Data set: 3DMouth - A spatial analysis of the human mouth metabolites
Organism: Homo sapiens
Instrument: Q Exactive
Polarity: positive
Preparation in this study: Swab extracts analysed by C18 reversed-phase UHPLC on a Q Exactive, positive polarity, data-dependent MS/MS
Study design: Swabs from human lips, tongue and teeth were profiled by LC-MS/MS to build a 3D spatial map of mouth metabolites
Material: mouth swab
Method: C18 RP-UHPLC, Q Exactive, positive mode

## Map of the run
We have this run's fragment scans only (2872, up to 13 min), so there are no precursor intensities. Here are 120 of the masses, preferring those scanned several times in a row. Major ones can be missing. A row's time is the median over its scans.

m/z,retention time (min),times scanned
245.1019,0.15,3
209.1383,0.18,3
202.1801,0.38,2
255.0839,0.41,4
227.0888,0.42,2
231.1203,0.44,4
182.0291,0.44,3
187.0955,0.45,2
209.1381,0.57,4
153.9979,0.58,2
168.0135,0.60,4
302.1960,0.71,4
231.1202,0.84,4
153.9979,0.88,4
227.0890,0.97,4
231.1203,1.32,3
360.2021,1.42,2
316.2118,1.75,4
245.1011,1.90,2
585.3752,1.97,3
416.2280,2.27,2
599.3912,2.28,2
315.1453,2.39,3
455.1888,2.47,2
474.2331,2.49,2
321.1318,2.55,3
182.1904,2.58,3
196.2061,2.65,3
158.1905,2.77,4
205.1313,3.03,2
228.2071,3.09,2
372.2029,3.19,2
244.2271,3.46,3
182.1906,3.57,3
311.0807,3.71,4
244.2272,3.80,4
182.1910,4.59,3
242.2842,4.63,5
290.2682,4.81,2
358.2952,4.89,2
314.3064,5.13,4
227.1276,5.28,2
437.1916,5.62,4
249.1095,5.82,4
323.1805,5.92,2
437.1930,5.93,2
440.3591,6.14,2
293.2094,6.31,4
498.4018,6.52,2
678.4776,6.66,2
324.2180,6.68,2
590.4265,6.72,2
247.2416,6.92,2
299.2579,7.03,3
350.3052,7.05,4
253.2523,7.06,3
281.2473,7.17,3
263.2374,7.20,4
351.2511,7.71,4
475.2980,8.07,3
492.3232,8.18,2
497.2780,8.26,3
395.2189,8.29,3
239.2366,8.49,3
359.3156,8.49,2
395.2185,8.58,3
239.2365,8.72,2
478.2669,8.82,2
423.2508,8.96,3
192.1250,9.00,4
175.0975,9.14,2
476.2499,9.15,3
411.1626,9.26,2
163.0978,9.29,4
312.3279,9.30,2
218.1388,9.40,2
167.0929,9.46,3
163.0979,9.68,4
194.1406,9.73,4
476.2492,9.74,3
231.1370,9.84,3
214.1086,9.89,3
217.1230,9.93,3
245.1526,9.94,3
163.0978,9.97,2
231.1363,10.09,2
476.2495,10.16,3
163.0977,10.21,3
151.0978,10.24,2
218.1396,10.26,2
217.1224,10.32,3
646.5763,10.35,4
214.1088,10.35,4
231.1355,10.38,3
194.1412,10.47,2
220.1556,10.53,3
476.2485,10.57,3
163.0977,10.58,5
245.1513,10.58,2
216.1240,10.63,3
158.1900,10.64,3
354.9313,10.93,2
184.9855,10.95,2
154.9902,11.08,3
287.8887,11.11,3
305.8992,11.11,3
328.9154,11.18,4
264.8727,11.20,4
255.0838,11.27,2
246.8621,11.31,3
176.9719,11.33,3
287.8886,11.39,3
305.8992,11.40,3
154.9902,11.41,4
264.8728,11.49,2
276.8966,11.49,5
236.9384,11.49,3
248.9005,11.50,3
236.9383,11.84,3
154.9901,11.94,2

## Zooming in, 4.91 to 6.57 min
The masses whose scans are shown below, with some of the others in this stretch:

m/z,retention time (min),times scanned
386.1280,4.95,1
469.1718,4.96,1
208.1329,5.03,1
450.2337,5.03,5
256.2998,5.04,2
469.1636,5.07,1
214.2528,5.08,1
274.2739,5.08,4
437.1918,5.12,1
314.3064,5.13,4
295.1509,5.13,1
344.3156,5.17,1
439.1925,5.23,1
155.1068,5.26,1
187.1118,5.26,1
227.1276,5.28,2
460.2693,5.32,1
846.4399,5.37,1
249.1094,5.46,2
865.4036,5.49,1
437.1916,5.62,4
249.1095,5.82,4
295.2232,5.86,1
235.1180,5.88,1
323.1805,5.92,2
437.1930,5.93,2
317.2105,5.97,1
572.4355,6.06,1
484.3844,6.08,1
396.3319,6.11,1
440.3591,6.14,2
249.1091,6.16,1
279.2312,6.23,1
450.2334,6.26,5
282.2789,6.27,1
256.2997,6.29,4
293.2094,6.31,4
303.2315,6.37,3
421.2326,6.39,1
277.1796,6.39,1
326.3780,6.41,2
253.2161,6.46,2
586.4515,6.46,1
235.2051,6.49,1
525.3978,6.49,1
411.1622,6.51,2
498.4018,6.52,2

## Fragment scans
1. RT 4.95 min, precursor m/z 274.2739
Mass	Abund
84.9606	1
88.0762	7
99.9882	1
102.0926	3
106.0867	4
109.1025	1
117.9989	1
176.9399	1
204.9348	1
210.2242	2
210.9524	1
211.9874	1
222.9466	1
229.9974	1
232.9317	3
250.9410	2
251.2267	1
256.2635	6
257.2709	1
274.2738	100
Ion formula C16H36NO2+; adduct and structure open. Likely class: Fatty Acyls. A better scan would help confirm this.
Fragment ions:
274.2738 = C16H36NO2+ (precursor)
256.2635 = C16H34NO+ loss of H2O
210.2242 = C14H28N+
109.1025 = C8H13+

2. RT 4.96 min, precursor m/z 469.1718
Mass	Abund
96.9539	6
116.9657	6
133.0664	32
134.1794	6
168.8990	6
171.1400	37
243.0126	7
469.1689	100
Fragments with one fitting formula: 171.1400 C10H19O2+. Formula candidates: C19H33O11S+ 0.17.

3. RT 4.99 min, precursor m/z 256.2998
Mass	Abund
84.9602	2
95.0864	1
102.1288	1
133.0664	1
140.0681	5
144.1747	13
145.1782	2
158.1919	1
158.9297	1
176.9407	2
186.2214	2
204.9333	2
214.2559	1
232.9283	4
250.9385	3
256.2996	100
Ion formula C17H38N+; adduct and structure open. A better scan would help confirm this.

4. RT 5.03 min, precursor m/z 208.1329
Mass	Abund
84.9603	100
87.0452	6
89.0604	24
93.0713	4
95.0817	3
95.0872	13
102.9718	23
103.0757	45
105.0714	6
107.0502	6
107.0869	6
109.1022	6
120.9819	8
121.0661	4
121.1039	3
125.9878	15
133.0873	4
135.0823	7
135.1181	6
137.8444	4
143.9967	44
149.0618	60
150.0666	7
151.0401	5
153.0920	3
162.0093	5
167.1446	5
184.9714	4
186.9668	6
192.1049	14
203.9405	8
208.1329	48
Tentative composition C12H18NO2+. Some main peaks are unassigned, so the spectrum may be mixed.

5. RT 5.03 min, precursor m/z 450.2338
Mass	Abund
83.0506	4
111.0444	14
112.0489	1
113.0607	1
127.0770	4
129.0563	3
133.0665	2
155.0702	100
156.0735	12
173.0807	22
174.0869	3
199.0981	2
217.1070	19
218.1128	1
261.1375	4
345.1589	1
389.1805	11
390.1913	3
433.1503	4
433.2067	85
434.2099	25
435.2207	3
[M+NH4]+ of C20H32O10, probably 1,4,7,14,17,20-hexaoxacyclohexacosane-8,13,21,26-tetrone, O=C1CCCCC(=O)OCCOCCOC(=O)CCCCC(=O)OCCOCCO1. Likely class: Carboxylic acids and derivatives.
Fragment ions:
433.2067 = C20H33O10+ loss of NH3
389.1805 = C18H29O9+ loss of C2H7NO
217.1070 = C10H17O5+
173.0807 = C8H13O4+
155.0702 = C8H11O3+
111.0444 = C6H7O2+
Ranked candidates for C20H32O10 [M+NH4]+:
74% 1,4,7,14,17,20-hexaoxacyclohexacosane-8,13,21,26-tetrone, O=C1CCCCC(=O)OCCOCCOC(=O)CCCCC(=O)OCCOCCO1
26% something else

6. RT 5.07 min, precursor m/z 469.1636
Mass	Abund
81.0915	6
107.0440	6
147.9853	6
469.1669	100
Tentative composition C24H30KO7+. Another ion of the same compound would help confirm this.

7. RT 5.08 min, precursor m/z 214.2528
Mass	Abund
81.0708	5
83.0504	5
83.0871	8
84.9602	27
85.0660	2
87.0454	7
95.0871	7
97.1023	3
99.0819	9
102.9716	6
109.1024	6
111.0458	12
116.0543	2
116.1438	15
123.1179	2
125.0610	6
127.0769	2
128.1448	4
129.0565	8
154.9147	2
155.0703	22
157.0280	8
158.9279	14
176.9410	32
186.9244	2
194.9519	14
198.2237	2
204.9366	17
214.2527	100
Tentative composition C14H32N+. The call may need more than this one scan.

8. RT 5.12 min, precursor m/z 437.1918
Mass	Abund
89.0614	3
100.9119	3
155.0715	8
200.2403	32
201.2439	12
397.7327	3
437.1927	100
Tentative composition C24H30NaO6+. A better scan would help confirm this.

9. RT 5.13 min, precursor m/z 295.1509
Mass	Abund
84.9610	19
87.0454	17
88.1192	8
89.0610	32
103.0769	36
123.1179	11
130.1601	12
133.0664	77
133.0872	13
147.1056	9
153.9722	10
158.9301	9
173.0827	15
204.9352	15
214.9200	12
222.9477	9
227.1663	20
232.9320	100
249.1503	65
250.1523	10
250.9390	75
Fragments with one fitting formula: 130.1601 C8H20N+, 123.1179 C9H15+, 103.0769 C5H11O2+, 89.0610 C4H9O2+, 87.0454 C4H7O2+.

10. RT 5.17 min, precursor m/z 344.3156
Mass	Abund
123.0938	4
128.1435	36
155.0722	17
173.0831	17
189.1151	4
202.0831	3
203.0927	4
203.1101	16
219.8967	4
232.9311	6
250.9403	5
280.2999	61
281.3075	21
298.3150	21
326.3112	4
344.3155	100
Tentatively CCCCCCCCCCCCCCCCNC(C(=O)O)C(C)O or a related isomer (C20H41NO3, [M+H]+). Likely class: Carboxylic acids and derivatives.
Fragment ions:
344.3155 = C20H42NO3+ (precursor)
280.2999 = C19H38N+ loss of CH2O2 + H2O
128.1435 = C8H18N+

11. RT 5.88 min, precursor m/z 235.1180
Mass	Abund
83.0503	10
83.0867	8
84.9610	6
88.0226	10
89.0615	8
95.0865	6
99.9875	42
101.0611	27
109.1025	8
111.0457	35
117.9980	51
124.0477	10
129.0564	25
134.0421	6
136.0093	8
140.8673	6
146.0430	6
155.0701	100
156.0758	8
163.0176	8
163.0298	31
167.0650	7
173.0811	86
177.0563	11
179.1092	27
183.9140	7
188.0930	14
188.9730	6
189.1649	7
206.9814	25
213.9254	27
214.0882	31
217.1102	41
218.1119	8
Tentative composition C10H19O6+.

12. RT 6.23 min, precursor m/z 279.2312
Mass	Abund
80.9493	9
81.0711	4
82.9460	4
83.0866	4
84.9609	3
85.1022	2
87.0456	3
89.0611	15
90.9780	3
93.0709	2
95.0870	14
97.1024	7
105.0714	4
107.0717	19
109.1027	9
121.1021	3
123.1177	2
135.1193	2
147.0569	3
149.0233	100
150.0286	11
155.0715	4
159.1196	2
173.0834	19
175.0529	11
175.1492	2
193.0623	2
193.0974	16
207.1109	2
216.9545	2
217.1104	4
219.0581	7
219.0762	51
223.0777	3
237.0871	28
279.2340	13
Ion formula C18H31O2+; adduct and structure open. A better scan would help confirm this. Some main peaks are unassigned, so the spectrum may be mixed.

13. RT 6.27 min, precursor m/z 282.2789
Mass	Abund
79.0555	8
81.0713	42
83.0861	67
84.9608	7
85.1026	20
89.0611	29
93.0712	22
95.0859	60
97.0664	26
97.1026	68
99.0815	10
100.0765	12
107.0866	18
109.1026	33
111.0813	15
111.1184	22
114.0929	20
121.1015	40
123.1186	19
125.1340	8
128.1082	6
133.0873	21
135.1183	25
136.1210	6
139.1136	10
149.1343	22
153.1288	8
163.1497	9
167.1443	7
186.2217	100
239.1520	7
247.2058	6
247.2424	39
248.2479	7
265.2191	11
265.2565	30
Formula C18H35NO ([M+H]+), rings plus double bonds: 2. No structure assigned.
Fragment ions:
247.2424 = C18H31+ loss of H2O + NH3
186.2217 = C12H28N+ loss of C6H8O
167.1443 = C11H19O+
153.1288 = C10H17O+
149.1343 = C11H17+
139.1136 = C9H15O+
135.1183 = C10H15+
128.1082 = C7H14NO+
125.1340 = C9H17+
123.1186 = C9H15+
121.1015 = C9H13+
114.0929 = C6H12NO+
111.1184 = C8H15+
111.0813 = C7H11O+
109.1026 = C8H13+
107.0866 = C8H11+
100.0765 = C5H10NO+
99.0815 = C6H11O+
97.1026 = C7H13+
97.0664 = C6H9O+
95.0859 = C7H11+
93.0712 = C7H9+
85.1026 = C6H13+
83.0861 = C6H11+
81.0713 = C6H9+
79.0555 = C6H7+

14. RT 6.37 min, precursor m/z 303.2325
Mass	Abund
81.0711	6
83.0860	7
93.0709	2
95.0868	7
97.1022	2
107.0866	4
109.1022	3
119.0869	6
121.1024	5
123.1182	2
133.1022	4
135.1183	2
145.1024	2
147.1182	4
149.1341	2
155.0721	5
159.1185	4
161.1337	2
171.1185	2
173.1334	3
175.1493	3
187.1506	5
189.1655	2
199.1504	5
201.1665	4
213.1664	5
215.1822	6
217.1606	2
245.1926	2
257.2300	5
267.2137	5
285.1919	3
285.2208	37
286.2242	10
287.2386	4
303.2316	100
Ion formula C20H31O2+; adduct and structure open.
Fragment ions:
303.2316 = C20H31O2+ (precursor)
285.2208 = C20H29O+ loss of H2O
267.2137 = C20H27+ loss of 2 H2O
245.1926 = C17H25O+ loss of C3H6O
217.1606 = C15H21O+ loss of C5H10O
215.1822 = C16H23+ loss of C4H8O2
213.1664 = C16H21+ loss of C4H10O2
199.1504 = C15H19+
189.1655 = C14H21+
175.1493 = C13H19+
173.1334 = C13H17+
171.1185 = C13H15+
161.1337 = C12H17+
159.1185 = C12H15+
149.1341 = C11H17+
147.1182 = C11H15+
145.1024 = C11H13+
135.1183 = C10H15+
133.1022 = C10H13+
123.1182 = C9H15+
121.1024 = C9H13+
119.0869 = C9H11+
109.1022 = C8H13+
107.0866 = C8H11+
97.1022 = C7H13+
95.0868 = C7H11+
93.0709 = C7H9+
83.0860 = C6H11+
81.0711 = C6H9+
Ranked candidates:
17% Methyltestosterone, CC12CCC(=O)C=C1CCC1C2CCC2(C)C1CCC2(C)O as [M+H]+
6% CC1(O)CCC23CC1CC2CCC1C(C)(C=O)C(O)CCC13C as [M+H-H2O]+
77% something else

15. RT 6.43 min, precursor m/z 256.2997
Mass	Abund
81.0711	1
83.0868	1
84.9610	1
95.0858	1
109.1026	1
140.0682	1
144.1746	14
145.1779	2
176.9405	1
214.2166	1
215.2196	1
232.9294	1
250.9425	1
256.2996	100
Ion formula C17H38N+; adduct and structure open. A better scan would help confirm this.
Fragment ions:
256.2996 = C17H38N+ (precursor)
144.1746 = C9H22N+
83.0868 = C6H11+

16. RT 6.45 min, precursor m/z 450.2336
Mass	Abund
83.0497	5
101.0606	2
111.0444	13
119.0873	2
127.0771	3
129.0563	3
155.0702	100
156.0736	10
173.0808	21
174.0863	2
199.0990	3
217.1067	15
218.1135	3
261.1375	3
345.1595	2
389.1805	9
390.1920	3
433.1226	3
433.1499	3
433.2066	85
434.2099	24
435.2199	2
[M+NH4]+ of C20H32O10, probably 1,4,7,14,17,20-hexaoxacyclohexacosane-8,13,21,26-tetrone, O=C1CCCCC(=O)OCCOCCOC(=O)CCCCC(=O)OCCOCCO1. Likely class: Carboxylic acids and derivatives.
Fragment ions:
433.2066 = C20H33O10+ loss of NH3
389.1805 = C18H29O9+ loss of C2H7NO
217.1067 = C10H17O5+
173.0808 = C8H13O4+
155.0702 = C8H11O3+
111.0444 = C6H7O2+
83.0497 = C5H7O+
Ranked candidates for C20H32O10 [M+NH4]+:
74% 1,4,7,14,17,20-hexaoxacyclohexacosane-8,13,21,26-tetrone, O=C1CCCCC(=O)OCCOCCOC(=O)CCCCC(=O)OCCOCCO1
26% something else

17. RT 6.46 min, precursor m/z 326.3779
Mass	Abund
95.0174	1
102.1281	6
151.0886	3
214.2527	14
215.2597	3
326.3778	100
Tentative composition C22H48N+.
Fragment ions:
326.3778 = C22H48N+ (precursor)
214.2527 = C14H32N+
102.1281 = C6H16N+

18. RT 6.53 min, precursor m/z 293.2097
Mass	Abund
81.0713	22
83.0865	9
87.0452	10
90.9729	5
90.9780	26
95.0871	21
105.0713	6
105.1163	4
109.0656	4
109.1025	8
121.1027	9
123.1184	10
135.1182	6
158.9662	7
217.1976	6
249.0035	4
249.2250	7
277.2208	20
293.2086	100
Tentative composition C16H30NaO3+. Another ion of the same compound would help confirm this.
Fragment ions:
293.2086 = C16H30NaO3+ (precursor)
217.1976 = C16H25+
135.1182 = C10H15+
123.1184 = C9H15+
121.1027 = C9H13+
109.1025 = C8H13+
109.0656 = C7H9O+
105.0713 = C8H9+
95.0871 = C7H11+
87.0452 = C4H7O2+
83.0865 = C6H11+
81.0713 = C6H9+

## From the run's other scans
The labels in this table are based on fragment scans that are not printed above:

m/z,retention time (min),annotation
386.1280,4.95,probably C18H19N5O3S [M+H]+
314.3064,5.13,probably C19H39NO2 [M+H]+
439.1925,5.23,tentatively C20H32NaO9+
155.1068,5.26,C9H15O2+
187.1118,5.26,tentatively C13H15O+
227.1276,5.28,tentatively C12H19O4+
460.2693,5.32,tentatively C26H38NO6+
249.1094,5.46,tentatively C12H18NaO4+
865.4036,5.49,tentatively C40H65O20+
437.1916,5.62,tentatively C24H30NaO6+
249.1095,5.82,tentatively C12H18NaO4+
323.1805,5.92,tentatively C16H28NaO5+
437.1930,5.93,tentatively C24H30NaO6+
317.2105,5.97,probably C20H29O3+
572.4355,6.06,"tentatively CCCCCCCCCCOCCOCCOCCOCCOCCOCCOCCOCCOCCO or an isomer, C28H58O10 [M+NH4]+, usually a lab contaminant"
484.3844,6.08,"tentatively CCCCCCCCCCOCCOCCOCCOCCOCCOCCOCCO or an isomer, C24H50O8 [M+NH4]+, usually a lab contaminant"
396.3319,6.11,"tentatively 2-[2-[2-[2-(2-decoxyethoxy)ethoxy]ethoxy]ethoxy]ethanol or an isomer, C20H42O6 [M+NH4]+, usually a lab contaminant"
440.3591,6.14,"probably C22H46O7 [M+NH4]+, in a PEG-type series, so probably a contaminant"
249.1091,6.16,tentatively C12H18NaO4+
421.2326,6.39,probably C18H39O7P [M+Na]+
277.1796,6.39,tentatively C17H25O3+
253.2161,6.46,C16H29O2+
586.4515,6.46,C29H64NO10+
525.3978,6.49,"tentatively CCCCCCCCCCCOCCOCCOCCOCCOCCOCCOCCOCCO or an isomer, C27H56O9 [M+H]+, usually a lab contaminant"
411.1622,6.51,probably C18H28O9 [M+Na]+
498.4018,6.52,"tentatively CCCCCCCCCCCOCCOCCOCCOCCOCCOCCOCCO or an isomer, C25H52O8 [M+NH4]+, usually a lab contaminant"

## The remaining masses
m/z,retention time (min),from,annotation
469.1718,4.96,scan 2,unknown
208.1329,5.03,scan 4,tentatively C12H18NO2+ (the spectrum may be mixed)
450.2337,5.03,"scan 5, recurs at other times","likely 1,4,7,14,17,20-hexaoxacyclohexacosane-8,13,21,26-tetrone, C20H32O10 [M+NH4]+, usually a lab contaminant (perhaps background, or a peak's tail)"
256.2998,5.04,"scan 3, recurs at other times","probably C17H38N+ (perhaps background, or a peak's tail)"
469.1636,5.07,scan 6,tentatively C24H30KO7+
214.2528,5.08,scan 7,tentatively C14H32N+
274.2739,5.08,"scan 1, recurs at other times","probably C16H36NO2+ (perhaps background, or a peak's tail)"
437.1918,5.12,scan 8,tentatively C24H30NaO6+
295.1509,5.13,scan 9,unknown
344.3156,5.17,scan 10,"tentatively CCCCCCCCCCCCCCCCNC(C(=O)O)C(C)O or an isomer, C20H41NO3 [M+H]+"
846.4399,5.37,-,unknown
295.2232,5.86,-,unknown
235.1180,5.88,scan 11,tentatively C10H19O6+
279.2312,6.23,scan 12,probably C18H31O2+ (the spectrum may be mixed)
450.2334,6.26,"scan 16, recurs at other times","likely 1,4,7,14,17,20-hexaoxacyclohexacosane-8,13,21,26-tetrone, C20H32O10 [M+NH4]+, usually a lab contaminant (perhaps background, or a peak's tail)"
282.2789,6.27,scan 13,probably C18H35NO [M+H]+
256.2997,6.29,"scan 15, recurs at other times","probably C17H38N+ (perhaps background, or a peak's tail)"
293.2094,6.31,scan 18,tentatively C16H30NaO3+
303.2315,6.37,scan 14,C20H31O2+
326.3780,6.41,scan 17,tentatively C22H48N+
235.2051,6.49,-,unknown